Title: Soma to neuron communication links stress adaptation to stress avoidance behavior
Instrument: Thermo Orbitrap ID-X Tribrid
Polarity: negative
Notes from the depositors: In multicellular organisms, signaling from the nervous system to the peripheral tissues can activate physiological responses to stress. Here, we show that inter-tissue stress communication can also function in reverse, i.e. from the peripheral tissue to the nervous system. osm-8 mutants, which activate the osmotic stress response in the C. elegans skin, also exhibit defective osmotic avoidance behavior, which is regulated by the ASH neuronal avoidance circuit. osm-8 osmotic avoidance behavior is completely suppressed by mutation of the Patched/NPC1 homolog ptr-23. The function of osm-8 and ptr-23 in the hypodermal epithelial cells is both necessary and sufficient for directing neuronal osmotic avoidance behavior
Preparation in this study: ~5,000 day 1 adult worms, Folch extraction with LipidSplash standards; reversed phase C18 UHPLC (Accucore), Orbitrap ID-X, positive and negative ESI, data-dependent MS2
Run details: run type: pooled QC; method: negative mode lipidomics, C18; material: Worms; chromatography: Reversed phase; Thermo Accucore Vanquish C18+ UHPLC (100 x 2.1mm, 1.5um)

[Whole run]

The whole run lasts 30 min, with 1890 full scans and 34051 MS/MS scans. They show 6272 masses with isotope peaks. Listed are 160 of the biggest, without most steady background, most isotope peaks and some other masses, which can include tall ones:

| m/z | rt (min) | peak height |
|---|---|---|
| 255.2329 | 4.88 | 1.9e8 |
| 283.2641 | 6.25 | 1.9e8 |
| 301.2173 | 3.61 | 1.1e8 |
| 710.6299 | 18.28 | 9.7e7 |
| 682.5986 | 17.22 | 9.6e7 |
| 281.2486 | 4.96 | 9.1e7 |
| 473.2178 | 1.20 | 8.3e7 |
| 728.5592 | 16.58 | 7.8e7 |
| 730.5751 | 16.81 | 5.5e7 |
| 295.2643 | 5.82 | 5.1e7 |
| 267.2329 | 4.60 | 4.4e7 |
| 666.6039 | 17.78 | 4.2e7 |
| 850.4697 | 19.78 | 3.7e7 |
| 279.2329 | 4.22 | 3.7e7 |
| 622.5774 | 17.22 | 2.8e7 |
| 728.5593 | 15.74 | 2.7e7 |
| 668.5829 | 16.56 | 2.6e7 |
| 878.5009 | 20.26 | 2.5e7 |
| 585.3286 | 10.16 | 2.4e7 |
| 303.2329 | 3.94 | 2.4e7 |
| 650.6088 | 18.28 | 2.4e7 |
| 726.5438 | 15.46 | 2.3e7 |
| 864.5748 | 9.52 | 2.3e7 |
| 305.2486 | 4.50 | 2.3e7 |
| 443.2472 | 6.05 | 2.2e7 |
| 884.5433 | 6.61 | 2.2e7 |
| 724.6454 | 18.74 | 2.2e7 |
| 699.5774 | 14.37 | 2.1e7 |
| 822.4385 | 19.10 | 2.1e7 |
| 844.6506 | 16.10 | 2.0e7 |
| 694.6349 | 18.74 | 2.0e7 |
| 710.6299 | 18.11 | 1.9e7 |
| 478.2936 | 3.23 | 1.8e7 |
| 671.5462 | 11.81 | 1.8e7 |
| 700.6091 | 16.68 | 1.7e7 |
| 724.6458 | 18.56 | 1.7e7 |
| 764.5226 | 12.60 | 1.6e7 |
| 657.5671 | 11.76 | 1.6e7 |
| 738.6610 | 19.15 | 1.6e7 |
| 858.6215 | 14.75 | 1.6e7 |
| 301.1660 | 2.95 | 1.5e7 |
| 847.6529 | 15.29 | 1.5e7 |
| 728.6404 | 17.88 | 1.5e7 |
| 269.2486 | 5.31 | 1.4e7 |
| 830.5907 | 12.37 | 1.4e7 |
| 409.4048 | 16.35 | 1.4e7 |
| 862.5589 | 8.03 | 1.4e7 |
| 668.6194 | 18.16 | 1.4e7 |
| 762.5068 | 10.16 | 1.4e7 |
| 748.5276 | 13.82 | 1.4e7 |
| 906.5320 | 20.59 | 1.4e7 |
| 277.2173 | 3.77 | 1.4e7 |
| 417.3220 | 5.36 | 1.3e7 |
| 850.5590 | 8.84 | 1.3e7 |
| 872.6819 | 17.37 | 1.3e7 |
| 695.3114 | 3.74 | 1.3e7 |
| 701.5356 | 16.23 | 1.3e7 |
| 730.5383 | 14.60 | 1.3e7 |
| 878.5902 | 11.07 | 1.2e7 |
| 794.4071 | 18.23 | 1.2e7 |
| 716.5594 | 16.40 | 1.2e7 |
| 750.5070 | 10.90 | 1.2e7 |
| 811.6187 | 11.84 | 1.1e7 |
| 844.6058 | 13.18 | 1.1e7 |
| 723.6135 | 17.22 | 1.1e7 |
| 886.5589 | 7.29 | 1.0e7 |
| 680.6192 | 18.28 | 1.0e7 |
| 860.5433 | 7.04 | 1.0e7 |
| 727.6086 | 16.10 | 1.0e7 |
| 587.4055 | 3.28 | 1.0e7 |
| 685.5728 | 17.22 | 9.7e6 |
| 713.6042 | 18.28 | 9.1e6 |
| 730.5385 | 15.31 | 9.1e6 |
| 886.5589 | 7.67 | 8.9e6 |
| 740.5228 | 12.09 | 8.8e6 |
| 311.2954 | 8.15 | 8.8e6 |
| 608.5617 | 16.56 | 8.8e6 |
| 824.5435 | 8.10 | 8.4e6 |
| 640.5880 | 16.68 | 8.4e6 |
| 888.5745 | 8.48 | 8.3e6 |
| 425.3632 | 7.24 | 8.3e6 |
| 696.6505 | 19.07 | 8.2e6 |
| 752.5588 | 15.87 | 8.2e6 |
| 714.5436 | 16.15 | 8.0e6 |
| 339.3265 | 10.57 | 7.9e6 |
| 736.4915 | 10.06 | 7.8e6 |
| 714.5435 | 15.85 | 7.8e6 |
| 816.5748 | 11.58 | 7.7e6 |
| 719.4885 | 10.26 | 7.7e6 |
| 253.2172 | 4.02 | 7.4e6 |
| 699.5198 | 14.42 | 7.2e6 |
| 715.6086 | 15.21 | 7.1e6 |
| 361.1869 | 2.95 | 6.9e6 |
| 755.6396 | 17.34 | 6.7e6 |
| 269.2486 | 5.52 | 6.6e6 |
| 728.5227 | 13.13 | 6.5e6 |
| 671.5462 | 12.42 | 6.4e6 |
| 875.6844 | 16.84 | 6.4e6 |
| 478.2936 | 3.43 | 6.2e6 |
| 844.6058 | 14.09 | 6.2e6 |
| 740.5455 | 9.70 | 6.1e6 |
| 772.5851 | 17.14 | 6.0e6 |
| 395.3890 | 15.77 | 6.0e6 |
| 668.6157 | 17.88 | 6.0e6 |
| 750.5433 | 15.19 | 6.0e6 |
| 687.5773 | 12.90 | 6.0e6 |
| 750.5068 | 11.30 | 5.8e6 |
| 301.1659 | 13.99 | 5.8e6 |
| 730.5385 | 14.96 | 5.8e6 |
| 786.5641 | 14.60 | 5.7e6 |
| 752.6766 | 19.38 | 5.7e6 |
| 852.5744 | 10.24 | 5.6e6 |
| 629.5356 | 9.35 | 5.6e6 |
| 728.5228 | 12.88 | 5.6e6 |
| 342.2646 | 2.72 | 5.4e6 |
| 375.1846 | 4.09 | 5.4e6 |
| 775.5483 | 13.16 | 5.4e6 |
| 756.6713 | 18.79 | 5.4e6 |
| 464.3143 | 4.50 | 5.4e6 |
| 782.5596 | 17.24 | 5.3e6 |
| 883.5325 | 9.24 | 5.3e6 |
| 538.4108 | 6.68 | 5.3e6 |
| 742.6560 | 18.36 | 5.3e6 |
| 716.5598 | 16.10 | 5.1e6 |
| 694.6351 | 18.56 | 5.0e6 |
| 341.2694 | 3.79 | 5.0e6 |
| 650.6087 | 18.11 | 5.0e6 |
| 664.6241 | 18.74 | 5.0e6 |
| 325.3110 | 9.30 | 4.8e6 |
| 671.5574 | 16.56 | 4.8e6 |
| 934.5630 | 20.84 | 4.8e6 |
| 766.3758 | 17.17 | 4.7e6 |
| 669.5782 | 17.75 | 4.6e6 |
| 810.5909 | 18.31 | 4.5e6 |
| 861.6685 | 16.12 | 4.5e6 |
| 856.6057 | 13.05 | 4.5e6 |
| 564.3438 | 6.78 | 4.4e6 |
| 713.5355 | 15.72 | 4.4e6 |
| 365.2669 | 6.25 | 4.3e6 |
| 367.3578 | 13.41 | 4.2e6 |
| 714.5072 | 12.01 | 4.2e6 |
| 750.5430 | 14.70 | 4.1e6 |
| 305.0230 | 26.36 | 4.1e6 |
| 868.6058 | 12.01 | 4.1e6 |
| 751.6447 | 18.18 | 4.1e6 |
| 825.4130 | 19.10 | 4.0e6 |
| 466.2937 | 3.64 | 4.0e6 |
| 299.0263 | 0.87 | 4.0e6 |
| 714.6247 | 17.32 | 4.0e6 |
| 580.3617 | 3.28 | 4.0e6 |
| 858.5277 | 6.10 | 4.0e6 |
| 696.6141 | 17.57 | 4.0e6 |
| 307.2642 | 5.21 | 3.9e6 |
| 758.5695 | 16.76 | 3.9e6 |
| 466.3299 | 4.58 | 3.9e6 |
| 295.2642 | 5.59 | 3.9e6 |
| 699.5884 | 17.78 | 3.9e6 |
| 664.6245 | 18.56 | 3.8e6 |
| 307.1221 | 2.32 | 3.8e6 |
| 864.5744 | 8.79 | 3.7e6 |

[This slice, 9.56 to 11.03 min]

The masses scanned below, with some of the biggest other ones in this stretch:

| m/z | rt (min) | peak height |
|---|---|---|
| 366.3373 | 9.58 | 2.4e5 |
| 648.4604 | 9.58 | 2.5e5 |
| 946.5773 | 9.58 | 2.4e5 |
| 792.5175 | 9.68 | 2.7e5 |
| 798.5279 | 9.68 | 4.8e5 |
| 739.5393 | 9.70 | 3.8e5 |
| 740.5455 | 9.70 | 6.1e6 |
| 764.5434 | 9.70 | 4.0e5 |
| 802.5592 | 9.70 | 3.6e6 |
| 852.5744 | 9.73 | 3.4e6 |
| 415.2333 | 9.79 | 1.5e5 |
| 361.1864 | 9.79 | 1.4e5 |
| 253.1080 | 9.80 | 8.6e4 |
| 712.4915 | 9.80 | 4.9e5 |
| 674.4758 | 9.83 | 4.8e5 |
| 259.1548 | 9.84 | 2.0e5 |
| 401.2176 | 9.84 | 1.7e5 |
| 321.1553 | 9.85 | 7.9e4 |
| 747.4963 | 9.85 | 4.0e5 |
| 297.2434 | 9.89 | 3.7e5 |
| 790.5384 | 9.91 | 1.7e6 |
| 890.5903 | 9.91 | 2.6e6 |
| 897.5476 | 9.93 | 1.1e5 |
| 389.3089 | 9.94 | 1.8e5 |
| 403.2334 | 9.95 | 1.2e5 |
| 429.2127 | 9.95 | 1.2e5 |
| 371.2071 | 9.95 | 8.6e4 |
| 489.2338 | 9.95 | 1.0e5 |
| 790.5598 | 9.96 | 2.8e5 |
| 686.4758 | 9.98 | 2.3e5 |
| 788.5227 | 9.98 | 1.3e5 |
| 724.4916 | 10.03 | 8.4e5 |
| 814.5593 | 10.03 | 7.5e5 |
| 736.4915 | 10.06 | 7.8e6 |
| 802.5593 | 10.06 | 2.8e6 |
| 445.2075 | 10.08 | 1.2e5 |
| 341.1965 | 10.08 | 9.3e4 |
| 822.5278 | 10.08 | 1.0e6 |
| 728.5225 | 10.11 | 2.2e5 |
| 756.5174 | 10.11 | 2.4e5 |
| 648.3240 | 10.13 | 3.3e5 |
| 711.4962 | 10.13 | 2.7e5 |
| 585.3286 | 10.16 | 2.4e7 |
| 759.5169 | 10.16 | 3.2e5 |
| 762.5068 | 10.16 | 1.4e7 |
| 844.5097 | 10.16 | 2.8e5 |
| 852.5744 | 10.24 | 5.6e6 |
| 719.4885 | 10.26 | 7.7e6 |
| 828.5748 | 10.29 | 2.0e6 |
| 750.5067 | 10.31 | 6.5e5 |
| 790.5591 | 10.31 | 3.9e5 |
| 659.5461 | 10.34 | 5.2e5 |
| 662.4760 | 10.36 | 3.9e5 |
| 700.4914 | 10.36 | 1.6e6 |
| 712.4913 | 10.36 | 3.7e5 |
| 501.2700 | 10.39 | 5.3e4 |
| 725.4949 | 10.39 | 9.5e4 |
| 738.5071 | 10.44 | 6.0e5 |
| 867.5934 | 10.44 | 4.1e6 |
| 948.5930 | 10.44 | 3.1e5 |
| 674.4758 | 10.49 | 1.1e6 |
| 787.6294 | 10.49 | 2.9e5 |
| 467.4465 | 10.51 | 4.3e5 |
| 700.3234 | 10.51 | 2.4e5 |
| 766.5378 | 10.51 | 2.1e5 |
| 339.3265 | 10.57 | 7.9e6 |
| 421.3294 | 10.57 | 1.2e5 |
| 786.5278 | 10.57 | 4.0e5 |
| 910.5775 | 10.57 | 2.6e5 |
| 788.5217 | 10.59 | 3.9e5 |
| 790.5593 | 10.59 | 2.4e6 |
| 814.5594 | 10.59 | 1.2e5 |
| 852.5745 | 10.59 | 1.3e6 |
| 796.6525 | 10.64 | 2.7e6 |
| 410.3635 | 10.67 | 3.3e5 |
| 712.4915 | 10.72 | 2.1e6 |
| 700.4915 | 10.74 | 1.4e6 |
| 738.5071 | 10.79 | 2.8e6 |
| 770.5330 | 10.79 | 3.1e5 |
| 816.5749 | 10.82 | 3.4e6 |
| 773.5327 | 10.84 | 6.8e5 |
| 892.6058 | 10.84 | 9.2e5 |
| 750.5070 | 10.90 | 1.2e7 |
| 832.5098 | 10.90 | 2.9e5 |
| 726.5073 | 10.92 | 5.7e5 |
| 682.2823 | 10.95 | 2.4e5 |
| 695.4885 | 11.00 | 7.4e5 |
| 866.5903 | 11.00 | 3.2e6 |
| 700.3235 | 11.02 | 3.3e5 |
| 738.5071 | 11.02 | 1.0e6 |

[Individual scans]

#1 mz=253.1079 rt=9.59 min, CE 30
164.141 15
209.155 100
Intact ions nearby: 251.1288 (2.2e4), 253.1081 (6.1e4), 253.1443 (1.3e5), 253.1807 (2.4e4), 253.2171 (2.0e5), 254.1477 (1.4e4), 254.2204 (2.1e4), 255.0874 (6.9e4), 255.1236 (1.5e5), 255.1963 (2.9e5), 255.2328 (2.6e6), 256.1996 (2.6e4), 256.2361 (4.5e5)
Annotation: Composition C13H17O5-; not identified further. Another ion of the same compound would help confirm this. The spectrum may be mixed.

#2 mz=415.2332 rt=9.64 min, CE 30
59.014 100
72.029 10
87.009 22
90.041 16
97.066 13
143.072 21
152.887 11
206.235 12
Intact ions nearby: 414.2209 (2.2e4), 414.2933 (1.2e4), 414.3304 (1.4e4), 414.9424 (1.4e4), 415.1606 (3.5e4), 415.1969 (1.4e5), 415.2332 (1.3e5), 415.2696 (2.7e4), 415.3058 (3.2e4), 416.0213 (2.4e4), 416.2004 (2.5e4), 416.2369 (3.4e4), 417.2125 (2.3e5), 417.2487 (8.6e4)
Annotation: Composition C21H35O8-; not identified further.
Peaks: 59.014: C2H3O2- | 87.009: C3H3O3- | 97.066: C6H9O- | 143.072: C7H11O3-

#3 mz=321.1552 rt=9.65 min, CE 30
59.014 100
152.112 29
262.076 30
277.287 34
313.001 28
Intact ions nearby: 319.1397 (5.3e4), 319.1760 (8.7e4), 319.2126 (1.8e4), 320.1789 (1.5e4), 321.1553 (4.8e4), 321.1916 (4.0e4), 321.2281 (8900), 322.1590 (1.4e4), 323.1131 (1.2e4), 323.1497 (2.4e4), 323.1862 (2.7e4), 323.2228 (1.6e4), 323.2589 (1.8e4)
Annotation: Best ion formula, uncertain: C14H25O8-. A better scan would help confirm this. Much of the strong signal is not assigned to this ion. The spectrum may be mixed.

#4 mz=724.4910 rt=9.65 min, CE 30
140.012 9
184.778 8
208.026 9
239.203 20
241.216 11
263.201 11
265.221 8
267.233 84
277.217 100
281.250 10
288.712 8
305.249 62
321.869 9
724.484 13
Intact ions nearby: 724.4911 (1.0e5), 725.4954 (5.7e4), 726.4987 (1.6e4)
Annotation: [M-H]- of PE 17:1_18:3, C40H72NO8P (rule-based lipid annotation).
Peaks: 140.012: C2H7NO4P- | 241.216: C15H29O2- | 263.201: C17H27O2- | 267.233: C17H31O2- | 277.217: C18H29O2- | 305.249: C20H33O2- | 724.484: C40H71NO8P- precursor

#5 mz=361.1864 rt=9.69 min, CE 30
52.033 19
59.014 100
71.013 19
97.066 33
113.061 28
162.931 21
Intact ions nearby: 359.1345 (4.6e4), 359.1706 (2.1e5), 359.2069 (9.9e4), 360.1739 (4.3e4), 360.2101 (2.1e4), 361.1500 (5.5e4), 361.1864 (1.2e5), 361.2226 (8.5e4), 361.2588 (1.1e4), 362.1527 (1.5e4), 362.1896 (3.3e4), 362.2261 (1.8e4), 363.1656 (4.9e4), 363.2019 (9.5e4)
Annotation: Composition C17H29O8-; not identified further.
Peaks: 59.014: C2H3O2- | 71.013: C3H3O2- | 97.066: C6H9O- | 113.061: C6H9O2-

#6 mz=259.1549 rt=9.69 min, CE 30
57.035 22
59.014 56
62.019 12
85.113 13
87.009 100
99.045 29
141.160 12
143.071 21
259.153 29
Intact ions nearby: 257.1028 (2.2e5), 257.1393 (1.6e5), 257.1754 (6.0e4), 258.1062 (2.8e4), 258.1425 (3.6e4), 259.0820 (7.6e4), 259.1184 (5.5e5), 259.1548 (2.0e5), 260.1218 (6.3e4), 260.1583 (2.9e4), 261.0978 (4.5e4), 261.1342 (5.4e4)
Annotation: Composition C13H23O5-; not identified further.
Peaks: 57.035: C3H5O- | 59.014: C2H3O2- | 87.009: C3H3O3- | 99.045: C5H7O2- | 143.071: C7H11O3- | 259.153: C13H23O5- precursor

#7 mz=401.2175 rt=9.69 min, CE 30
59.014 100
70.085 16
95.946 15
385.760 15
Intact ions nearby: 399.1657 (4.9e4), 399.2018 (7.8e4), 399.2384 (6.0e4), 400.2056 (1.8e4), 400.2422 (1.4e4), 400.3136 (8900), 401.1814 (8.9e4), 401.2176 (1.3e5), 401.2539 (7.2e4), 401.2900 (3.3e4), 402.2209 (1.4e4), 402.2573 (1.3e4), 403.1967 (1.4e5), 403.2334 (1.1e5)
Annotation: Best ion formula, uncertain: C20H33O8-. The spectrum may be mixed.
Peaks: 59.014: C2H3O2-

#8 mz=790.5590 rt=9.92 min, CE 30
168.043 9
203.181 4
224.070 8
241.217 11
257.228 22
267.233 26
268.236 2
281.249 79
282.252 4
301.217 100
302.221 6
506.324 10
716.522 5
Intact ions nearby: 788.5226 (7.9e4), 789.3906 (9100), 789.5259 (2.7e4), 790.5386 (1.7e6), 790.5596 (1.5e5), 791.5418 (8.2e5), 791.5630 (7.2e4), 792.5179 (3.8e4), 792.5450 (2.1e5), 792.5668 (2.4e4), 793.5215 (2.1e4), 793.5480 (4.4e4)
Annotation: Composition C42H81NO10P-; not identified further. Class: Glycerophospholipids.
Peaks: 168.043: C4H11NO4P- | 203.181: C15H23- | 224.070: C7H15NO5P- | 241.217: C15H29O2- | 257.228: C19H29- | 267.233: C17H31O2- | 281.249: C18H33O2- | 301.217: C20H29O2- | 506.324: C25H49NO7P- | 716.522: C39H75NO8P-

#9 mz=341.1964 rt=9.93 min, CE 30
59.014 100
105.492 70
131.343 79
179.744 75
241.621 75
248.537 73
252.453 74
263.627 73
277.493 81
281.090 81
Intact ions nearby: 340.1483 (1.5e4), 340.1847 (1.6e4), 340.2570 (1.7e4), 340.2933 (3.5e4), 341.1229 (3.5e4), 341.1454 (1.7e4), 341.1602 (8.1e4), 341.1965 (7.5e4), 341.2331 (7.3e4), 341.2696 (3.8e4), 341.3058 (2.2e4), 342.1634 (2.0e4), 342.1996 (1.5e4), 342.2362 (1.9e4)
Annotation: Best ion formula, uncertain: C18H29O6-. Much of the strong signal is not assigned to this ion. The spectrum may be mixed.

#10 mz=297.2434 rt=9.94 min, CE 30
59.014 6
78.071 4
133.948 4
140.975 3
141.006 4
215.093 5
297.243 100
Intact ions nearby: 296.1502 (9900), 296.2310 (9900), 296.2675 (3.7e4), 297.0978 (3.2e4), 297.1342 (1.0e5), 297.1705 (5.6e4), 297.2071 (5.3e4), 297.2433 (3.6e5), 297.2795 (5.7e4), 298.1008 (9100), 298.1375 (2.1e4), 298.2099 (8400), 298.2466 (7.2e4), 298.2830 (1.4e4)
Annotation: Best ion formula, uncertain: C18H33O3-.

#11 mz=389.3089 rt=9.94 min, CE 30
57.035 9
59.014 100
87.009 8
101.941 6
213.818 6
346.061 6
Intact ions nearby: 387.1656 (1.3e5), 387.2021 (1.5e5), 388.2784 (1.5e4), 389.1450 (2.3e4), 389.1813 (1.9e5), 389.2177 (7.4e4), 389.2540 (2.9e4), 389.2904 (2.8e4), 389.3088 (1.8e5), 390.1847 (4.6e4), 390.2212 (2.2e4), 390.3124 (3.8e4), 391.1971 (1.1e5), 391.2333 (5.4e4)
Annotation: Ranked ion formulas (unconfirmed): C22H45O3S-, score 0.35. The spectrum may be mixed.

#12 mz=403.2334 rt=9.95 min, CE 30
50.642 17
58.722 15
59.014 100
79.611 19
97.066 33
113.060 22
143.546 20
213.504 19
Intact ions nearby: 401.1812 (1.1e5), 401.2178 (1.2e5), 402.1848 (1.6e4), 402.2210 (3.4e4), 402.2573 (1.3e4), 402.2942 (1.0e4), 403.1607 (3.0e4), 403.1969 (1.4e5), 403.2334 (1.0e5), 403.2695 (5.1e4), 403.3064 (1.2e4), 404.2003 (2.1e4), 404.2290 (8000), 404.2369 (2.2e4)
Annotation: Composition C20H35O8-; not identified further. The spectrum may be mixed.
Peaks: 59.014: C2H3O2- | 97.066: C6H9O- | 113.060: C6H9O2-

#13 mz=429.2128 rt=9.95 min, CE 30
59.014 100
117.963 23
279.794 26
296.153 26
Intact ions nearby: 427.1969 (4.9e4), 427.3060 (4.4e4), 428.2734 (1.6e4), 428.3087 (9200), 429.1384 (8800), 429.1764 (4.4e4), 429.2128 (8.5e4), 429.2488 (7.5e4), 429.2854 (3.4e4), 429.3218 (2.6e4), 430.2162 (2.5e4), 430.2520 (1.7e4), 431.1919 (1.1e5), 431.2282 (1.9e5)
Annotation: Composition C21H33O9-; not identified further. A better scan would help confirm this. The spectrum may be mixed.
Peaks: 59.014: C2H3O2-

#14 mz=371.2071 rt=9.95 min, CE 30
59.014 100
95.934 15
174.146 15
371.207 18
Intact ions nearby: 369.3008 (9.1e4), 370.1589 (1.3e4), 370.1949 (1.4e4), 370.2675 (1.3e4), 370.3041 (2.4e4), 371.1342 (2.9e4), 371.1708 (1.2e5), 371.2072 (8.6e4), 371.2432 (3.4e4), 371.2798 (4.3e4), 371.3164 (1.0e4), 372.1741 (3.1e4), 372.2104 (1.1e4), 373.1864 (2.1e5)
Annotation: Best ion formula, uncertain: C19H31O7-. The spectrum may be mixed.
Peaks: 59.014: C2H3O2- | 371.207: C19H31O7- precursor

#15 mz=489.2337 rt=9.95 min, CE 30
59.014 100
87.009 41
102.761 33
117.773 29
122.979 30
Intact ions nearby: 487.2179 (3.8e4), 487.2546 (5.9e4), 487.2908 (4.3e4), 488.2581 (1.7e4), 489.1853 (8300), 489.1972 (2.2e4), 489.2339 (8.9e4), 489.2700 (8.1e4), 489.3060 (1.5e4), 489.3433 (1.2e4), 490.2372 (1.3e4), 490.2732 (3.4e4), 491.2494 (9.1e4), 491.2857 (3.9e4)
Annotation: Best ion formula, uncertain: C23H37O11-. A better scan would help confirm this. The spectrum may be mixed.
Peaks: 59.014: C2H3O2- | 87.009: C3H3O3-

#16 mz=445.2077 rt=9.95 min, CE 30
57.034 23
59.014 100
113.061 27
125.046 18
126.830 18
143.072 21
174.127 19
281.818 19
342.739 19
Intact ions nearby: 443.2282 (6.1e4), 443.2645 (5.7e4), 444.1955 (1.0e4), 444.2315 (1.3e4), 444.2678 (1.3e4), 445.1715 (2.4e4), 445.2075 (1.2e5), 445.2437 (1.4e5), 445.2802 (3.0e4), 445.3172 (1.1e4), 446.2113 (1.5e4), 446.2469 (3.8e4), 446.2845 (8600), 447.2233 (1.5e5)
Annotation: Best ion formula, uncertain: C21H33O10-. A better scan would help confirm this. The spectrum may be mixed.
Peaks: 57.034: C3H5O- | 59.014: C2H3O2- | 113.061: C6H9O2- | 125.046: C3H9O5- | 143.072: C7H11O3-

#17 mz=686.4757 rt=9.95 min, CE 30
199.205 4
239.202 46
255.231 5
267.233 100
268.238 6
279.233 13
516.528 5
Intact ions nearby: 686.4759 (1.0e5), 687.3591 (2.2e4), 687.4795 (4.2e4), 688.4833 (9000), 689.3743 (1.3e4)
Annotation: C37H69NO8P-; most likely C37H70NO8P as [M-H]-. No structure assigned. Class: Glycerophospholipids.
Peaks: 239.202: C15H27O2- | 267.233: C17H31O2- | 279.233: C18H31O2-

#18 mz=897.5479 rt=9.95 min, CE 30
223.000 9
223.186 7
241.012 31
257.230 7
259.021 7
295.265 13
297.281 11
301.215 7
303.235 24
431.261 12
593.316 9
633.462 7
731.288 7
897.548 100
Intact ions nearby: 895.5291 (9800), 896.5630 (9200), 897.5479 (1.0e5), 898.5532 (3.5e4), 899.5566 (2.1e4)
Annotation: C48H82O13P-; most likely C48H83O13P as [M-H]-. No structure assigned.

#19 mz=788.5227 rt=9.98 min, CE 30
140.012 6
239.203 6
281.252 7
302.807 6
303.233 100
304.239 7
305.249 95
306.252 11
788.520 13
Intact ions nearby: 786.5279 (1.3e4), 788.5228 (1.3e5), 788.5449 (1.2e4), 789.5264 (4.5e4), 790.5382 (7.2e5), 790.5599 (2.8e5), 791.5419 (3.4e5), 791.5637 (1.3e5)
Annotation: [M-H]- of PE 20:3_20:4, C45H76NO8P (rule-based lipid annotation).
Peaks: 140.012: C2H7NO4P- | 303.233: C20H31O2- | 305.249: C20H33O2- | 788.520: C45H75NO8P- precursor

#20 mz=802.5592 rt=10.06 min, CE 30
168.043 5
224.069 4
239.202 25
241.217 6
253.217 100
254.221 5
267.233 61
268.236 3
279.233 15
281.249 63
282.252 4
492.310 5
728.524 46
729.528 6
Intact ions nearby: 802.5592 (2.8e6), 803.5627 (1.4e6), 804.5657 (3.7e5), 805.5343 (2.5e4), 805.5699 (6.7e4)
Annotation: Fragments are those of a phosphatidylcholine. Mass fits PC 33:2, C41H78NO8P, as [M+CH3COO]-.
Peaks: 168.043: C4H11NO4P- | 239.202: C15H27O2- | 241.217: C15H29O2- | 253.217: C16H29O2- | 267.233: C17H31O2- | 279.233: C18H31O2- | 281.249: C18H33O2- | 492.310: C24H47NO7P- | 728.524: C40H75NO8P-

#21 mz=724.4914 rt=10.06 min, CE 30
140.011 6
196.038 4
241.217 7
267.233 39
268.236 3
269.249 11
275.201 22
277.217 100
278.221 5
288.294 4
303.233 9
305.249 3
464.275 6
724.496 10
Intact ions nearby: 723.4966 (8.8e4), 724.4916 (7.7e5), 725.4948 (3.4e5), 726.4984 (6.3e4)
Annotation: PE 17:1_18:3, C40H72NO8P, [M-H]-; phosphatidylethanolamine by its class-specific fragments.
Peaks: 140.011: C2H7NO4P- | 241.217: C15H29O2- | 267.233: C17H31O2- | 269.249: C17H33O2- | 275.201: C18H27O2- | 277.217: C18H29O2- | 303.233: C20H31O2- | 724.496: C40H71NO8P- precursor

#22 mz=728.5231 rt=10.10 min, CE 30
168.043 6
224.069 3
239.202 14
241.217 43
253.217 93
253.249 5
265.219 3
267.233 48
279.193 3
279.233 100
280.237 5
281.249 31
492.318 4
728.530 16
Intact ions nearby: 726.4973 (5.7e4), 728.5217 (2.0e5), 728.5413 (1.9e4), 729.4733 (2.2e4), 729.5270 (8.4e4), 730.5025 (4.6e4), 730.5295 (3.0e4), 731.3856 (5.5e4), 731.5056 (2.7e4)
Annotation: C40H75NO8P-; most likely C40H76NO8P as [M-H]-. No structure assigned. Class: Glycerophospholipids.
Peaks: 168.043: C4H11NO4P- | 239.202: C15H27O2- | 241.217: C15H29O2- | 253.217: C16H29O2- | 267.233: C17H31O2- | 279.233: C18H31O2- | 281.249: C18H33O2- | 728.530: C40H75NO8P- precursor

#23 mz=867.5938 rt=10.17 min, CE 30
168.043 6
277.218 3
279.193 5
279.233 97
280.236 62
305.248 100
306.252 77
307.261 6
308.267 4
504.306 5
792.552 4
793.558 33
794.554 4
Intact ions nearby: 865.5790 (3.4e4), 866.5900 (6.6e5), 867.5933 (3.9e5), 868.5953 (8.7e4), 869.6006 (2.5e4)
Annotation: Lipid PC 38:5 (C46H82NO8P, [M+CH3COO]-); chains and positions are not fixed. What was isolated is the M+1 isotope of that ion.

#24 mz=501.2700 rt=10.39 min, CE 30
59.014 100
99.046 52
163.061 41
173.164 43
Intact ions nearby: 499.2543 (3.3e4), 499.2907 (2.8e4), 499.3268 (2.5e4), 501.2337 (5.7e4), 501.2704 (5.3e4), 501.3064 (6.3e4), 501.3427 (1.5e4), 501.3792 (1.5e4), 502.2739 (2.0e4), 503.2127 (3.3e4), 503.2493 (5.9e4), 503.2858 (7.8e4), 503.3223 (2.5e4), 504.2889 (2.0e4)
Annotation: Best ion formula, uncertain: C25H41O10-. Another ion of the same compound would help confirm this. The spectrum may be mixed.
Peaks: 59.014: C2H3O2- | 99.046: C5H7O2- | 163.061: C6H11O5-

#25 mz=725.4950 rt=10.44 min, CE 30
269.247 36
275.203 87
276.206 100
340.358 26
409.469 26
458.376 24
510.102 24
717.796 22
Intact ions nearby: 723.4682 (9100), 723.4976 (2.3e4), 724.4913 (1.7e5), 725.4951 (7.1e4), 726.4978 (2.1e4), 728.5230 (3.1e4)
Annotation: Composition C40H71NO8P-; not identified further. What was isolated is the M+1 isotope of that ion.

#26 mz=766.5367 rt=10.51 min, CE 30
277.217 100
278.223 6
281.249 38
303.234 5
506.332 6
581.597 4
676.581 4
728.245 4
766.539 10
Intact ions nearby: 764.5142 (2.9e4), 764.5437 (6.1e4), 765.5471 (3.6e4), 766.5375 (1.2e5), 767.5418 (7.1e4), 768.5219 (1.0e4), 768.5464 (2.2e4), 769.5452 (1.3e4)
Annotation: C43H77NO8P-; most likely C43H78NO8P as [M-H]-. No structure assigned. Class: Glycerophospholipids.
Peaks: 277.217: C18H29O2- | 281.249: C18H33O2- | 766.539: C43H77NO8P- precursor
Chance of each structure for C43H78NO8P [M-H]-: CCC=CCC=CCC=CCCCCCCCC(=O)OCC(COP(=O)(O)OCCN(C)C)OC(=O)CCCCCCCCCC=CCCCCCC: 0.18 | something else: 0.82

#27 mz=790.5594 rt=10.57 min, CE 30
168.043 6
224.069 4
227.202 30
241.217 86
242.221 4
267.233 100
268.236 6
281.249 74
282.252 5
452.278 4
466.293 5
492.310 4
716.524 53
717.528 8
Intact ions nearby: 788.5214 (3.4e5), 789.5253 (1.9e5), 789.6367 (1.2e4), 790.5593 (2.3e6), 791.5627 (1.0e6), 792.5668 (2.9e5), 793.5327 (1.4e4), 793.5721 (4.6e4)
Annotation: [M+CH3COO]- of PC 32:1, C40H78NO8P (rule-based lipid annotation).
Peaks: 168.043: C4H11NO4P- | 224.069: C7H15NO5P- | 227.202: C14H27O2- | 241.217: C15H29O2- | 267.233: C17H31O2- | 281.249: C18H33O2- | 466.293: C22H45NO7P- | 716.524: C39H75NO8P-

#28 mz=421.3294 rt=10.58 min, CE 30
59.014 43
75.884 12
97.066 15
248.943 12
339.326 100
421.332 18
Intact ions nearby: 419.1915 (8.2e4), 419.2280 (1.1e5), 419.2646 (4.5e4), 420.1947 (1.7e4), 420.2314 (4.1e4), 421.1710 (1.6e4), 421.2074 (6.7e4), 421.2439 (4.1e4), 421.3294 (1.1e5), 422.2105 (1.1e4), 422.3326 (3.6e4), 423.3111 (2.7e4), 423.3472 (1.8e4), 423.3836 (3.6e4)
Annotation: No annotation. The spectrum may be mixed.

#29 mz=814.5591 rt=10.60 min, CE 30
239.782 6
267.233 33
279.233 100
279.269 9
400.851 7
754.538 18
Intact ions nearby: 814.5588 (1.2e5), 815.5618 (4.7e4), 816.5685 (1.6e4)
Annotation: PC 17:1_18:2, C43H80NO8P, [M+HCOO]-; phosphatidylcholine by its class-specific fragments.
Peaks: 267.233: C17H31O2- | 279.233: C18H31O2- | 279.269: C19H35O- | 754.538: C42H77NO8P-

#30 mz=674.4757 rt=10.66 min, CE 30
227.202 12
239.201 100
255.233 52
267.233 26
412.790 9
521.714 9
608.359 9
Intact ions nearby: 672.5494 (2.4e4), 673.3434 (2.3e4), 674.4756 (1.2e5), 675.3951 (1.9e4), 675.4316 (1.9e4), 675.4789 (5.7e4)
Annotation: C36H69NO8P-; most likely C36H70NO8P as [M-H]-. No structure assigned. Class: Glycerophospholipids.
Peaks: 227.202: C14H27O2- | 239.201: C15H27O2- | 255.233: C16H31O2- | 267.233: C17H31O2-

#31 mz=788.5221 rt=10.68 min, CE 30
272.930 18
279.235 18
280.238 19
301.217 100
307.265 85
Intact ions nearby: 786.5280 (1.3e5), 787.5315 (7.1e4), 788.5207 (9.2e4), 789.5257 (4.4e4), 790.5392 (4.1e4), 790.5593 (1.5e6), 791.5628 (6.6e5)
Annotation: C45H75NO8P-; most likely C45H76NO8P as [M-H]-. No structure assigned. Class: Glycerophospholipids.
Peaks: 301.217: C20H29O2- | 307.265: C20H35O2-

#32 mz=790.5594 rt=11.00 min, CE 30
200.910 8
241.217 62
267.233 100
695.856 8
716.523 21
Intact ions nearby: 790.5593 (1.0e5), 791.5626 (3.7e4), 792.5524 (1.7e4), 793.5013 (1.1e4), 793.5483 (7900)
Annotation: PC 15:0_17:1, C40H78NO8P, [M+CH3COO]-; phosphatidylcholine by its class-specific fragments.
Peaks: 241.217: C15H29O2- | 267.233: C17H31O2- | 716.523: C39H75NO8P-

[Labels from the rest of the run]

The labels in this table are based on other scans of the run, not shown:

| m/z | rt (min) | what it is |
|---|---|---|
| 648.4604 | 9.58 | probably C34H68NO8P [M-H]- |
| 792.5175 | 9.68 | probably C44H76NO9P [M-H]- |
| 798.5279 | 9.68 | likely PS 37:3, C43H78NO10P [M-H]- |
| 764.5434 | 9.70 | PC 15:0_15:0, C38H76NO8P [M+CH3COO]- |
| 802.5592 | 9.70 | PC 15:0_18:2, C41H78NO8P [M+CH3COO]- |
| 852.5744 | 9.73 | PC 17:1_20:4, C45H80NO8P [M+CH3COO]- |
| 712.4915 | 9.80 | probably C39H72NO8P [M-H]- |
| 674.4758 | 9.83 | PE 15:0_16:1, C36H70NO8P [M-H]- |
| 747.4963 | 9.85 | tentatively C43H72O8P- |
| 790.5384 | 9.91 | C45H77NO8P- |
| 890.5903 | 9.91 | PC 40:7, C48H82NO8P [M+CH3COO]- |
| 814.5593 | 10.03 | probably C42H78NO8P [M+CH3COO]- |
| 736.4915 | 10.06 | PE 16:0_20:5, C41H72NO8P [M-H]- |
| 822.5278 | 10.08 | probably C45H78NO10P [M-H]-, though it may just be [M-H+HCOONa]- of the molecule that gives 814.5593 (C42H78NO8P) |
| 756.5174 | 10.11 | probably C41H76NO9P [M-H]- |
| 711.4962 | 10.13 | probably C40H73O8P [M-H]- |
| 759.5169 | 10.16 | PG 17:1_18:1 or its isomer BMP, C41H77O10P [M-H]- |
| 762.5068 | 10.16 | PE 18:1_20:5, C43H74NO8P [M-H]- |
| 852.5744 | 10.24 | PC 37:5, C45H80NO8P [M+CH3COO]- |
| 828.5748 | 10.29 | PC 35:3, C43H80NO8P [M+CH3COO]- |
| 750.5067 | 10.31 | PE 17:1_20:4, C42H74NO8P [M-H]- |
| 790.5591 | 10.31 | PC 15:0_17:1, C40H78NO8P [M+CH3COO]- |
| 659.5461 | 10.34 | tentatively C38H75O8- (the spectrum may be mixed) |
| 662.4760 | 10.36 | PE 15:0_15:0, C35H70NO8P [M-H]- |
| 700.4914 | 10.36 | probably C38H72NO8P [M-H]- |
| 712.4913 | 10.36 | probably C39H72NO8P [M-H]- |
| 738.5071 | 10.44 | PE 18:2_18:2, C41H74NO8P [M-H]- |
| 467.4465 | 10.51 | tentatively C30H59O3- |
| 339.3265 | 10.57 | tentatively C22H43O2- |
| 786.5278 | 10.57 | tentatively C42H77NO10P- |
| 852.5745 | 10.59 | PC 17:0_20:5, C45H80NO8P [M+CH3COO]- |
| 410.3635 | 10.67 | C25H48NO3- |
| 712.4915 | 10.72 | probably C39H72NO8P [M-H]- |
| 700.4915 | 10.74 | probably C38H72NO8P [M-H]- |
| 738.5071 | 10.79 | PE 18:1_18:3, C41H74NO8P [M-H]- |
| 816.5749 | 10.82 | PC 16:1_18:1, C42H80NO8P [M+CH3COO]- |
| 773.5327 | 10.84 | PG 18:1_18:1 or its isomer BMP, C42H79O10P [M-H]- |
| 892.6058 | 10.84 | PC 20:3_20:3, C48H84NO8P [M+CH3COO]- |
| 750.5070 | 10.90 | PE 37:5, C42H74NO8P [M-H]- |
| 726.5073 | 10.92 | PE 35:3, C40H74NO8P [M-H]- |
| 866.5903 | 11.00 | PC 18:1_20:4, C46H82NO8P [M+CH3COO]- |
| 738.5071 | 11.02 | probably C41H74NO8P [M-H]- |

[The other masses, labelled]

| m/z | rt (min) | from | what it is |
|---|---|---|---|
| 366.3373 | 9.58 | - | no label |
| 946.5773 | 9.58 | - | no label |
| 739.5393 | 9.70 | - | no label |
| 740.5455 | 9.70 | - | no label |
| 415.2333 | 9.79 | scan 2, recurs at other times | C21H35O8- (perhaps background, or a peak's tail) |
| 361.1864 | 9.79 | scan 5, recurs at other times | C17H29O8- (perhaps background, or a peak's tail) |
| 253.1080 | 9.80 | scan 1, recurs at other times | probably C13H17O5- (the spectrum may be mixed) (perhaps background, or a peak's tail) |
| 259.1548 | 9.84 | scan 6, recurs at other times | C13H23O5- (perhaps background, or a peak's tail) |
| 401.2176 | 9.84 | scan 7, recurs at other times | tentatively C20H33O8- (the spectrum may be mixed) (perhaps background, or a peak's tail) |
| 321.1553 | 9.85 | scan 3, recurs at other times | tentatively C14H25O8- (the spectrum may be mixed) (perhaps background, or a peak's tail) |
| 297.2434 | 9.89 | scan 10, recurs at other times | tentatively C18H33O3- (perhaps background, or a peak's tail) |
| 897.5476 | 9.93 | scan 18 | probably C48H83O13P [M-H]- |
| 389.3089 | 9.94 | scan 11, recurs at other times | no label (perhaps background, or a peak's tail) |
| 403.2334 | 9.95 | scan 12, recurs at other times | C20H35O8- (the spectrum may be mixed) (perhaps background, or a peak's tail) |
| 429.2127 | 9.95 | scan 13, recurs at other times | probably C21H33O9- (the spectrum may be mixed) (perhaps background, or a peak's tail) |
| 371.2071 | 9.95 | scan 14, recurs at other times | tentatively C19H31O7- (the spectrum may be mixed) (perhaps background, or a peak's tail) |
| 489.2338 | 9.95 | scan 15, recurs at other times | tentatively C23H37O11- (the spectrum may be mixed) (perhaps background, or a peak's tail) |
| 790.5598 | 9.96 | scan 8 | C42H81NO10P- |
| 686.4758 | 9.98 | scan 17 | probably C37H70NO8P [M-H]- |
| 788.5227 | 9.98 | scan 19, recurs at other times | PE 20:3_20:4, C45H76NO8P [M-H]- (perhaps background, or a peak's tail) |
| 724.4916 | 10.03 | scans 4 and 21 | PE 17:1_18:3, C40H72NO8P [M-H]- |
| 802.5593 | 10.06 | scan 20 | PC 33:2, C41H78NO8P [M+CH3COO]- |
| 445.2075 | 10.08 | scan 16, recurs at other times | tentatively C21H33O10- (the spectrum may be mixed) (perhaps background, or a peak's tail) |
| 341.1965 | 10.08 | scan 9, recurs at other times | tentatively C18H29O6- (the spectrum may be mixed) (perhaps background, or a peak's tail) |
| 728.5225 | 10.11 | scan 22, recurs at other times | probably C40H76NO8P [M-H]- (perhaps background, or a peak's tail) |
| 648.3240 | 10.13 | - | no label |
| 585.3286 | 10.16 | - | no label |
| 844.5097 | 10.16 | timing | probably [M-H+CH3COONa]- of the molecule that gives 762.5068 (PE 18:1_20:5) |
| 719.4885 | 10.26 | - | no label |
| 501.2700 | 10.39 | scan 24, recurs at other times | tentatively C25H41O10- (the spectrum may be mixed) (perhaps background, or a peak's tail) |
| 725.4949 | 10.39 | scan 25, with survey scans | probably an isotope peak of 724.4912 |
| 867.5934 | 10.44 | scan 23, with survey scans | probably an isotope peak of 866.5901 |
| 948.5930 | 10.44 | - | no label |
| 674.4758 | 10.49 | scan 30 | probably C36H70NO8P [M-H]- |
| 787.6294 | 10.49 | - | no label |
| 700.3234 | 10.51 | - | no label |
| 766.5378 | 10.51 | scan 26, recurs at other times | probably C43H78NO8P [M-H]- (perhaps background, or a peak's tail) |
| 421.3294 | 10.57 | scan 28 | no label |
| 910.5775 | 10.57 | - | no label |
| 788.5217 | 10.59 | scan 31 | probably C45H76NO8P [M-H]- |
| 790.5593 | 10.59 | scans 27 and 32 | PC 32:1, C40H78NO8P [M+CH3COO]- |
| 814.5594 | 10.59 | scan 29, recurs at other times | PC 17:1_18:2, C43H80NO8P [M+HCOO]- (perhaps background, or a peak's tail) |
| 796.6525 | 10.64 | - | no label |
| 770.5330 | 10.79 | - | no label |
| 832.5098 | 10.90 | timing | probably [M-H+CH3COONa]- of the molecule that gives 750.5070 (PE 37:5) |
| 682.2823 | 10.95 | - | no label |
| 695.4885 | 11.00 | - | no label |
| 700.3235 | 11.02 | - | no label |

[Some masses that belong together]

- At 10.16 min, 2 masses probably come from one molecule, PE 18:1_20:5 (C43H74NO8P): 762.5068 [M-H]- and 844.5097 [M-H+CH3COONa]-.
- At 10.90 min, 2 masses probably come from one molecule, PE 37:5 (C42H74NO8P): 750.5070 [M-H]- and 832.5098 [M-H+CH3COONa]-.